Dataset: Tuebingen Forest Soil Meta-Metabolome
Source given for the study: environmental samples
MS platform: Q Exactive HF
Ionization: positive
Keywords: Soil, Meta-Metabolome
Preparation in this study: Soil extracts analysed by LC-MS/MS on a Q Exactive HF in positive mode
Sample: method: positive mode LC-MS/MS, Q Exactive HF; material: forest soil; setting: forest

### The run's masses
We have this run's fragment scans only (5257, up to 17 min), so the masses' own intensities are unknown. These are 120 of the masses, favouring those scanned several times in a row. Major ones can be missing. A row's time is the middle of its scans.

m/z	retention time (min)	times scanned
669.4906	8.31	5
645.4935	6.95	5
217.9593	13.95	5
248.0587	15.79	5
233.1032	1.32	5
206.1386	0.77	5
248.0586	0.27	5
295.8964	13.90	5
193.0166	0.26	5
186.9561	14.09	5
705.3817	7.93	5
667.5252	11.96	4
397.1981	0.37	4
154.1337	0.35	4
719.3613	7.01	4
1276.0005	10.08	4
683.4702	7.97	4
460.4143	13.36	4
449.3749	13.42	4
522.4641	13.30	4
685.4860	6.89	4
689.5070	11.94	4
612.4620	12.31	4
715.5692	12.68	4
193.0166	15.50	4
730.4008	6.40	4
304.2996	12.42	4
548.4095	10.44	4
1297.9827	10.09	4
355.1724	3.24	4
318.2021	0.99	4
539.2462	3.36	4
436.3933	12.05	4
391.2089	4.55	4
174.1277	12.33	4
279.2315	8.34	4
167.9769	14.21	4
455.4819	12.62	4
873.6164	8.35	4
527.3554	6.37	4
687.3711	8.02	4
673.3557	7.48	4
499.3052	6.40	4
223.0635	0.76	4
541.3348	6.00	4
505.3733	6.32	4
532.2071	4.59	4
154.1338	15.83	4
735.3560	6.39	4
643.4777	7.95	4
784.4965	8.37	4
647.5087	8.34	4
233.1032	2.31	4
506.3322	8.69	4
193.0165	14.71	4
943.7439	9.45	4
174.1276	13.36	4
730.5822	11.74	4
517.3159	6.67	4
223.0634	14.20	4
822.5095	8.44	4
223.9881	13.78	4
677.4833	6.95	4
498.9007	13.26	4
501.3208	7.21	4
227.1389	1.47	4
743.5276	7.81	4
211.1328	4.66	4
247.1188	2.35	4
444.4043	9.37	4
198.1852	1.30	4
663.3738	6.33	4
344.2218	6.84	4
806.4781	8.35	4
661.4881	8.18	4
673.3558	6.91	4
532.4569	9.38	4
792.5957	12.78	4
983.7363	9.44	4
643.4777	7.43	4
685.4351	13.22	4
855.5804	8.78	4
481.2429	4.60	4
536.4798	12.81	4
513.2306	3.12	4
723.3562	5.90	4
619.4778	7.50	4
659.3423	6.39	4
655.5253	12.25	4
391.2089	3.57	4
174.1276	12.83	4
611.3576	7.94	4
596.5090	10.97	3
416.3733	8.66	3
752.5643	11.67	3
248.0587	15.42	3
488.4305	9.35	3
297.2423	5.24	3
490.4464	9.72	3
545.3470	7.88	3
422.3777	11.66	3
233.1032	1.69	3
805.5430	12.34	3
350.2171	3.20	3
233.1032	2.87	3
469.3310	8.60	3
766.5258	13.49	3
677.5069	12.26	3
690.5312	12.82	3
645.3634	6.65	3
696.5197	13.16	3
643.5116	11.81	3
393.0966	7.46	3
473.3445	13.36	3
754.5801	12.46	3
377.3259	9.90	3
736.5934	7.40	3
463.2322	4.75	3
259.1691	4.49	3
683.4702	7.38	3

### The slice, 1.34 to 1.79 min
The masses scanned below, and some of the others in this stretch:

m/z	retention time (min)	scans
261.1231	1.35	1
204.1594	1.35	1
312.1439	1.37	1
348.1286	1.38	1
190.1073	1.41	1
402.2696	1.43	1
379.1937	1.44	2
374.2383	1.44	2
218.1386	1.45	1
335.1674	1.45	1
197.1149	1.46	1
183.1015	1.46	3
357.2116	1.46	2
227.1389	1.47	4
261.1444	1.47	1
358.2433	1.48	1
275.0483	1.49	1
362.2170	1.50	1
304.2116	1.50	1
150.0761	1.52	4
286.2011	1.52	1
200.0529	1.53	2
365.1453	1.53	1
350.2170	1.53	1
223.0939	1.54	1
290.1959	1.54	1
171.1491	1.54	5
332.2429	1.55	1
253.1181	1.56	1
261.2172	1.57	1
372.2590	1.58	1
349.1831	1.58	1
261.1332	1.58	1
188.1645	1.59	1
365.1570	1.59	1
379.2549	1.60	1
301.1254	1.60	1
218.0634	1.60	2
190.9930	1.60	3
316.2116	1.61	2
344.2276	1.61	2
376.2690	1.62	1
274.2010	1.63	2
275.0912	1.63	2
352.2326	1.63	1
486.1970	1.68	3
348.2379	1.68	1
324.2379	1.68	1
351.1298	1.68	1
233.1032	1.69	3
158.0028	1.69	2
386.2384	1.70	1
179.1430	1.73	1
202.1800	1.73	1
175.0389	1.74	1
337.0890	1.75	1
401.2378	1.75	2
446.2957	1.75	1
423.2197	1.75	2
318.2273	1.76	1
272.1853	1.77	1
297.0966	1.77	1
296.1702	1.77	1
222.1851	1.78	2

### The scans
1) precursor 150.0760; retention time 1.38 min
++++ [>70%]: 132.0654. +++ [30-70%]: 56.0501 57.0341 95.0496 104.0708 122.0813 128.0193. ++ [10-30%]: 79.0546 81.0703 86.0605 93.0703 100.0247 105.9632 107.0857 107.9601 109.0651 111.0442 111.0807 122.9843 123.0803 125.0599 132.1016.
Likely formula C5H11NO4 ([M+H]+, ion C5H12NO4+). Some main peaks are unassigned, so the spectrum may be mixed.

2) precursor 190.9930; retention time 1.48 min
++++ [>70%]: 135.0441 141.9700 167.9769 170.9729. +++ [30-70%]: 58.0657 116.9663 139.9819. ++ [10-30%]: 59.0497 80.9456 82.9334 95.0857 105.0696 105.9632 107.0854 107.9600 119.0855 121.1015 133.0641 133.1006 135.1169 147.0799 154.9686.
Likely inorganic or metal-containing ion. This scan alone may not settle the call. (p = 0.78)

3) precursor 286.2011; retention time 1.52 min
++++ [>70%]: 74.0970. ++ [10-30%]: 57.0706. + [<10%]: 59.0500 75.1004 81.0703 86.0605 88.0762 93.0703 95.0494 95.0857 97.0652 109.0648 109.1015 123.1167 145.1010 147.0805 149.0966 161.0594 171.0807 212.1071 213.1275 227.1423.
Ion formula C15H28NO4+; adduct and structure open. (p = 1.00).
Annotated peaks:
57.0706 = C4H9+
59.0500 = C3H7O+
81.0703 = C6H9+
93.0703 = C7H9+
95.0494 = C6H7O+
95.0857 = C7H11+
97.0652 = C6H9O+
109.0648 = C7H9O+
109.1015 = C8H13+
147.0805 = C10H11O+
149.0966 = C10H13O+

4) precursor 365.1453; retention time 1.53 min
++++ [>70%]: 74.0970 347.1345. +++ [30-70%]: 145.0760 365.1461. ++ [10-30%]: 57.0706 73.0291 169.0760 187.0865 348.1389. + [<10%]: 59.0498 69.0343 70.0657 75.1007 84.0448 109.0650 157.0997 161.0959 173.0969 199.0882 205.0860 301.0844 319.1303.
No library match. No formula scored well. Precursor loses H2O to 347.1345. Fragments with one fitting formula: 161.0959 C11H13O+, 145.0760 C9H9N2+, 109.0650 C7H9O+, 84.0448 C4H6NO+.

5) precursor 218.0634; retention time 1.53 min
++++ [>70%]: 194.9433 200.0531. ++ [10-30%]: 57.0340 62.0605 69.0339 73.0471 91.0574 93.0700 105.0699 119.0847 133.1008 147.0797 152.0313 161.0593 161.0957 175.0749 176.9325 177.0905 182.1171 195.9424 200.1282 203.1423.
Ion formula C6H13NNaO6+; adduct and structure open. Another ion of the same compound would help confirm this. Some main peaks are unassigned, so the spectrum may be mixed.

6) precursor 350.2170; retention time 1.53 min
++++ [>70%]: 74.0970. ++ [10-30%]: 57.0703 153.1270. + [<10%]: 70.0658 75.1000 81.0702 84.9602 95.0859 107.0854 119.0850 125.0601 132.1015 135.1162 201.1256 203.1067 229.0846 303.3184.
Ion formula probably C16H32NO7+. (p = 0.64).
Annotated peaks:
57.0703 = C4H9+
81.0702 = C6H9+
95.0859 = C7H11+
107.0854 = C8H11+
119.0850 = C9H11+
125.0601 = C7H9O2+
153.1270 = C10H17O+
203.1067 = C13H15O2+

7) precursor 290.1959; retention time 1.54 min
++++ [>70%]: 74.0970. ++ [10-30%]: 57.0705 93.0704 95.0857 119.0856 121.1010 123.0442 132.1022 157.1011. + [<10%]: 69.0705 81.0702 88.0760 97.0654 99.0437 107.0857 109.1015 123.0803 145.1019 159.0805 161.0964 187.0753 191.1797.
Ion formula probably C14H28NO5+. (p = 0.81).
Annotated peaks:
57.0705 = C4H9+
69.0705 = C5H9+
74.0970 = C4H12N+
81.0702 = C6H9+
88.0760 = C4H10NO+
93.0704 = C7H9+
95.0857 = C7H11+
97.0654 = C6H9O+
99.0437 = C5H7O2+
107.0857 = C8H11+
109.1015 = C8H13+
119.0856 = C9H11+
123.0442 = C7H7O2+
123.0803 = C8H11O+
132.1022 = C6H14NO2+
157.1011 = C12H13+
159.0805 = C11H11O+
161.0964 = C11H13O+

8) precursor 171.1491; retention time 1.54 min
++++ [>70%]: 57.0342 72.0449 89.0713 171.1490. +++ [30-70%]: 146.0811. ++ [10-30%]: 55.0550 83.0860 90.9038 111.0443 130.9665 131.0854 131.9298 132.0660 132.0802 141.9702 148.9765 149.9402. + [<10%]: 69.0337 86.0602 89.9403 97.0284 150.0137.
Likely formula C9H18N2O ([M+H]+, ion C9H19N2O+). (p = 0.80).
Annotated peaks:
55.0550 = C4H7+
57.0342 = C3H5O+
69.0337 = C4H5O+
72.0449 = C3H6NO+
83.0860 = C6H11+
86.0602 = C4H8NO+
89.0713 = C3H9N2O+
171.1490 = C9H19N2O+ precursor

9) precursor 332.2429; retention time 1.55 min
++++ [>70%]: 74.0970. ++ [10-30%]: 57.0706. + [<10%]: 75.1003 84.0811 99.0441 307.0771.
Ion formula probably C17H34NO5+. (p = 0.78).
Annotated peaks:
57.0706 = C4H9+
74.0970 = C4H12N+
84.0811 = C5H10N+
99.0441 = C5H7O2+

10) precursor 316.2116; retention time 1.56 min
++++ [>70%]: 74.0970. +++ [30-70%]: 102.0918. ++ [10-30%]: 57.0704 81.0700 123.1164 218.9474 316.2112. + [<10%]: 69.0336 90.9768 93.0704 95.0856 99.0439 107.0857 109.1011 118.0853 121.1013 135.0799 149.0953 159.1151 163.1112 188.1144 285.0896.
Ion formula probably C16H30NO5+. (p = 0.84).
Annotated peaks:
57.0704 = C4H9+
69.0336 = C4H5O+
74.0970 = C4H12N+
81.0700 = C6H9+
93.0704 = C7H9+
95.0856 = C7H11+
99.0439 = C5H7O2+
102.0918 = C5H12NO+
107.0857 = C8H11+
109.1011 = C8H13+
135.0799 = C9H11O+
149.0953 = C10H13O+
163.1112 = C11H15O+
316.2112 = C16H30NO5+ precursor

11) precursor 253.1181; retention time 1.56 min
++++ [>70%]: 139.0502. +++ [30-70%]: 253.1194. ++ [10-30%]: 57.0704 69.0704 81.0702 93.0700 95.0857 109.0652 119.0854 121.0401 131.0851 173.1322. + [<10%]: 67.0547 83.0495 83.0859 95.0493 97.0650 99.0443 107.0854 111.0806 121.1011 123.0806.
Likely formula C12H16N2O4 ([M+H]+, ion C12H17N2O4+). (p = 0.83).
Annotated peaks:
57.0704 = C4H9+
67.0547 = C5H7+
69.0704 = C5H9+
81.0702 = C6H9+
83.0495 = C5H7O+
83.0859 = C6H11+
93.0700 = C7H9+
95.0493 = C6H7O+
95.0857 = C7H11+
97.0650 = C6H9O+
99.0443 = C5H7O2+
107.0854 = C8H11+
109.0652 = C7H9O+
111.0806 = C7H11O+
119.0854 = C9H11+
121.0401 = C6H5N2O+
123.0806 = C8H11O+
139.0502 = C6H7N2O2+
253.1194 = C12H17N2O4+ precursor

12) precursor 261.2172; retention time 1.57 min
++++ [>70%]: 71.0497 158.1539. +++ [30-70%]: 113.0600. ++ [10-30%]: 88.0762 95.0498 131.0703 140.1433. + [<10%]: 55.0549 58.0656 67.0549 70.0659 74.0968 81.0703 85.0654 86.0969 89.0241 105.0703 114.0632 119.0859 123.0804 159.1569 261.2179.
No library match. No formula scored well. Fragments with one fitting formula: 158.1539 C9H20NO+, 140.1433 C9H18N+, 131.0703 C6H11O3+, 88.0762 C4H10NO+, 86.0969 C5H12N+, 74.0968 C4H12N+, 58.0656 C3H8N+.

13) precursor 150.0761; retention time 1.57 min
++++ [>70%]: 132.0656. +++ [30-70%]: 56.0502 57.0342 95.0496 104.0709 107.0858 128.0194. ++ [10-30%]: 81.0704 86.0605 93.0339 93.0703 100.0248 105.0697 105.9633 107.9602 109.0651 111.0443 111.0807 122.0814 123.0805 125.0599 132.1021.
Likely formula C5H11NO4 ([M+H]+, ion C5H12NO4+). Some main peaks are unassigned, so the spectrum may be mixed.

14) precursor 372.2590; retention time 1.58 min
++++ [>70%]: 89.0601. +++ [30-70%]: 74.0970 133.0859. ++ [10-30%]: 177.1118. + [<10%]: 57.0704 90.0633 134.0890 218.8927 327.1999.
Ion formula C16H38NO8+; adduct and structure open. (p = 0.99). Likely class: Organooxygen compounds.
Annotated peaks:
57.0704 = C4H9+
89.0601 = C4H9O2+
177.1118 = C8H17O4+

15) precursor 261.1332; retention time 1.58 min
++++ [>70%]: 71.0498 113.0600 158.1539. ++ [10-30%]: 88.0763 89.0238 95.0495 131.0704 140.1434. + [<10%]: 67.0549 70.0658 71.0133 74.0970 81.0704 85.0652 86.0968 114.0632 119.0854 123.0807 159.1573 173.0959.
Ion formula probably C12H21O6+. (p = 0.77).
Annotated peaks:
67.0549 = C5H7+
71.0133 = C3H3O2+
71.0498 = C4H7O+
81.0704 = C6H9+
85.0652 = C5H9O+
89.0238 = C3H5O3+
95.0495 = C6H7O+
113.0600 = C6H9O2+
119.0854 = C9H11+
123.0807 = C8H11O+
131.0704 = C6H11O3+

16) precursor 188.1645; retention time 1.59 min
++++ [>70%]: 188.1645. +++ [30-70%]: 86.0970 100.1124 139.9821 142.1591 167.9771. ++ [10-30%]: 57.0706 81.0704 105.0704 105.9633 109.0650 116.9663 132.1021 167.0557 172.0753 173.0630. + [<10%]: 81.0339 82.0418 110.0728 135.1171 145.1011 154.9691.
Likely formula C10H21NO2 ([M+H]+, ion C10H22NO2+).

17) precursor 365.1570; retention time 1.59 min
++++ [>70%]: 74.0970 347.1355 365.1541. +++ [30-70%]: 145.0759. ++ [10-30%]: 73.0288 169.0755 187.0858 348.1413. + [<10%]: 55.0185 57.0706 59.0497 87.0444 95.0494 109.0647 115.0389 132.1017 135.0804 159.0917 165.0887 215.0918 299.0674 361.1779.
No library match. No formula scored well. Fragments with one fitting formula: 159.0917 C10H11N2+, 145.0759 C9H9N2+, 135.0804 C9H11O+, 132.1017 C6H14NO2+, 115.0389 C5H7O3+, 109.0647 C7H9O+, 95.0494 C6H7O+, 87.0444 C4H7O2+, 73.0288 C3H5O2+.

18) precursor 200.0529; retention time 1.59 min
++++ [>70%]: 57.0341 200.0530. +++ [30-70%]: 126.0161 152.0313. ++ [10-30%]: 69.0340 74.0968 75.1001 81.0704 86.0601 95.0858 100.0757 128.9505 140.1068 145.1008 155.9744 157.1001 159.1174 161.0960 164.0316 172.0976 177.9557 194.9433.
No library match. No formula scored well. Precursor loses 2 H2O to 164.0316. Fragments with one fitting formula: 100.0757 C5H10NO+, 86.0601 C4H8NO+, 69.0340 C4H5O+.

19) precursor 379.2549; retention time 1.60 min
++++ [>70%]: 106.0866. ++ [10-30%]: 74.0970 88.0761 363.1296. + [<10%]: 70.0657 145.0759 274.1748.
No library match. No formula scored well. Fragments with one fitting formula: 145.0759 C9H9N2+, 106.0866 C4H12NO2+, 88.0761 C4H10NO+.

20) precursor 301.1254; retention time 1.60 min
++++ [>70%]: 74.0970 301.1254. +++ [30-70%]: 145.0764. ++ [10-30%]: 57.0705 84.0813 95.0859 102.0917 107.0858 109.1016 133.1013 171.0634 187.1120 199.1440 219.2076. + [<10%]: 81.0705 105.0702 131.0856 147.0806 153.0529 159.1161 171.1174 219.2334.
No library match. No formula scored well. Fragments with one fitting formula: 171.1174 C13H15+, 109.1016 C8H13+, 107.0858 C8H11+, 105.0702 C8H9+, 95.0859 C7H11+, 84.0813 C5H10N+.

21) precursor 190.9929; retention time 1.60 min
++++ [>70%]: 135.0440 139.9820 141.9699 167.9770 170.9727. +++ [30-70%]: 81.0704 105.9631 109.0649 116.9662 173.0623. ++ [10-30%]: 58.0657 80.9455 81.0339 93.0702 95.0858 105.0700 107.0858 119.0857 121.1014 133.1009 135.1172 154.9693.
Likely inorganic or metal-containing ion. (p = 0.80)

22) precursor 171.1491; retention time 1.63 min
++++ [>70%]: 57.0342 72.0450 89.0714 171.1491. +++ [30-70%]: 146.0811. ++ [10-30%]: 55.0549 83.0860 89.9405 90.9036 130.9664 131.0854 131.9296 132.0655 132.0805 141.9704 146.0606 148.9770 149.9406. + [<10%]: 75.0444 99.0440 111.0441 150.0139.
Likely formula C9H18N2O ([M+H]+, ion C9H19N2O+). (p = 0.80).
Annotated peaks:
55.0549 = C4H7+
57.0342 = C3H5O+
72.0450 = C3H6NO+
83.0860 = C6H11+
89.0714 = C3H9N2O+
171.1491 = C9H19N2O+ precursor

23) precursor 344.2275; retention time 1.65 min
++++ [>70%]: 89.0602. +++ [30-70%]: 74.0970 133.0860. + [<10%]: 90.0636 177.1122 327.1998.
Ion formula C14H34NO8+; adduct and structure open. (p = 1.00). Likely class: Organooxygen compounds.
Annotated peaks:
89.0602 = C4H9O2+
177.1122 = C8H17O4+

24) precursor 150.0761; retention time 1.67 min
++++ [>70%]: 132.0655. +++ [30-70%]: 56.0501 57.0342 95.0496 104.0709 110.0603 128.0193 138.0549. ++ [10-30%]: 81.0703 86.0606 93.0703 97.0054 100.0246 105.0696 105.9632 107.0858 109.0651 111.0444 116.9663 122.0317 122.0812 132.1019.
Likely formula C5H11NO4 ([M+H]+, ion C5H12NO4+). Some main peaks are unassigned, so the spectrum may be mixed.

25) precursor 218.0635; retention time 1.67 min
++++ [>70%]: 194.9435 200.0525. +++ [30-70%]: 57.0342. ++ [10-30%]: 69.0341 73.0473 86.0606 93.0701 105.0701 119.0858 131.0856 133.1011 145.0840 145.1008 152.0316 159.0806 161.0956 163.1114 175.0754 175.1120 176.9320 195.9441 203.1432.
Ion formula C6H13NNaO6+; adduct and structure open. Another ion of the same compound would help confirm this. Some main peaks are unassigned, so the spectrum may be mixed.

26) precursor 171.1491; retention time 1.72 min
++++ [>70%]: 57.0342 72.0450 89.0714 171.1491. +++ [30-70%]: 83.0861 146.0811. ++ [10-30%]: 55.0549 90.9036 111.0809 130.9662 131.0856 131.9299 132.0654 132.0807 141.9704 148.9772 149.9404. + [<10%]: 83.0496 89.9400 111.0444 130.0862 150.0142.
Likely formula C9H18N2O ([M+H]+, ion C9H19N2O+). (p = 0.80).
Annotated peaks:
55.0549 = C4H7+
57.0342 = C3H5O+
72.0450 = C3H6NO+
83.0496 = C5H7O+
83.0861 = C6H11+
89.0714 = C3H9N2O+
111.0809 = C7H11O+
171.1491 = C9H19N2O+ precursor

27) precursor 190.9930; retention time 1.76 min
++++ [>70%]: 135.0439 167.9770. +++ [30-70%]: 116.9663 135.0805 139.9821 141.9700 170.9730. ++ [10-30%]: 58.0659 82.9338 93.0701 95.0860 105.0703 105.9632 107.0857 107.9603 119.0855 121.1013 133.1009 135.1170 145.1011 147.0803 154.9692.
Likely inorganic or metal-containing ion. (p = 0.80)

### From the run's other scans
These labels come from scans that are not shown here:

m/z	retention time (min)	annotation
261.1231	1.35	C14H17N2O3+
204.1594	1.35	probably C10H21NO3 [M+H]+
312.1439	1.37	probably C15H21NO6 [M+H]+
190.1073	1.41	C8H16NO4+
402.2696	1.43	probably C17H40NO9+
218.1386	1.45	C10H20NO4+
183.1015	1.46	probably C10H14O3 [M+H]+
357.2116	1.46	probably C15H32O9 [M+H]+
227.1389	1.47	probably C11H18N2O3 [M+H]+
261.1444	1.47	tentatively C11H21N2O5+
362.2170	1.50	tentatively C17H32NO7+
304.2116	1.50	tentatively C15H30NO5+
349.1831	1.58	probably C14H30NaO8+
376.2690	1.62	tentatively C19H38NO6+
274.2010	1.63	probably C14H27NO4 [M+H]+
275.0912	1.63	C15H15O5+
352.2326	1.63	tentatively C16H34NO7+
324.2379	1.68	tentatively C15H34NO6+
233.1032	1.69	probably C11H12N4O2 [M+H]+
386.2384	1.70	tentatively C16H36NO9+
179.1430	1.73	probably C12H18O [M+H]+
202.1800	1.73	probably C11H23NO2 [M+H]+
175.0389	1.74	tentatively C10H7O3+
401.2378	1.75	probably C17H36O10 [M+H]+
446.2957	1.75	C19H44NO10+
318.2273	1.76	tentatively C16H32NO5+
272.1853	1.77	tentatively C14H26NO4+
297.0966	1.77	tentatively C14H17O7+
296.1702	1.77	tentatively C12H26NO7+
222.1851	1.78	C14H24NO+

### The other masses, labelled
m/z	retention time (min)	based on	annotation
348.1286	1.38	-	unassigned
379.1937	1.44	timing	probably [M+Na]+ of the molecule that gives 357.2116 (C15H32O9)
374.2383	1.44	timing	probably [M+NH4]+ of the molecule that gives 357.2116 (C15H32O9)
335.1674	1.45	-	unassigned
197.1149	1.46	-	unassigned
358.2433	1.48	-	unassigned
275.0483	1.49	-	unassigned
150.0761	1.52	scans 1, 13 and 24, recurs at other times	probably C5H11NO4 [M+H]+ (the spectrum may be mixed) (perhaps background, or a peak's tail)
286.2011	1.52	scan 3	C15H28NO4+
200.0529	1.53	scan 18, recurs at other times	unassigned (perhaps background, or a peak's tail)
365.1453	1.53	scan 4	unassigned
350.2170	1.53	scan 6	tentatively C16H32NO7+
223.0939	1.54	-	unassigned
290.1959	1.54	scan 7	tentatively C14H28NO5+
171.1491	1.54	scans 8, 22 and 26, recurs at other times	probably C9H18N2O [M+H]+ (perhaps background, or a peak's tail)
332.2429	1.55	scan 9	tentatively C17H34NO5+
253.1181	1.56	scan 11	probably C12H16N2O4 [M+H]+
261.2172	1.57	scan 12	unassigned
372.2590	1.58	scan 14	C16H38NO8+
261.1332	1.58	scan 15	tentatively C12H21O6+
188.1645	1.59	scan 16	probably C10H21NO2 [M+H]+
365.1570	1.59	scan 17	unassigned
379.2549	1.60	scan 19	unassigned
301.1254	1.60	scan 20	unassigned
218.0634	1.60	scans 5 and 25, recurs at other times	probably C6H13NNaO6+ (the spectrum may be mixed) (perhaps background, or a peak's tail)
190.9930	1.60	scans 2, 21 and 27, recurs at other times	probably an inorganic or metal-containing ion (perhaps background, or a peak's tail)
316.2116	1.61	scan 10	tentatively C16H30NO5+
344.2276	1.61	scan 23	C14H34NO8+, in a PEG-type series, so probably a contaminant
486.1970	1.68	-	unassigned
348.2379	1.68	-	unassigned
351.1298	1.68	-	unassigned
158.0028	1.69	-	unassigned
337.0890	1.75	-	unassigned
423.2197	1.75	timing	probably [M+Na]+ of the molecule that gives 401.2378 (C17H36O10)

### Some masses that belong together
- At 1.46 min, 3 masses probably come from one molecule, C15H32O9: 357.2116 [M+H]+, 379.1937 [M+Na]+ and 374.2383 [M+NH4]+.
- At 1.75 min, 2 masses probably come from one molecule, C17H36O10: 401.2378 [M+H]+ and 423.2197 [M+Na]+.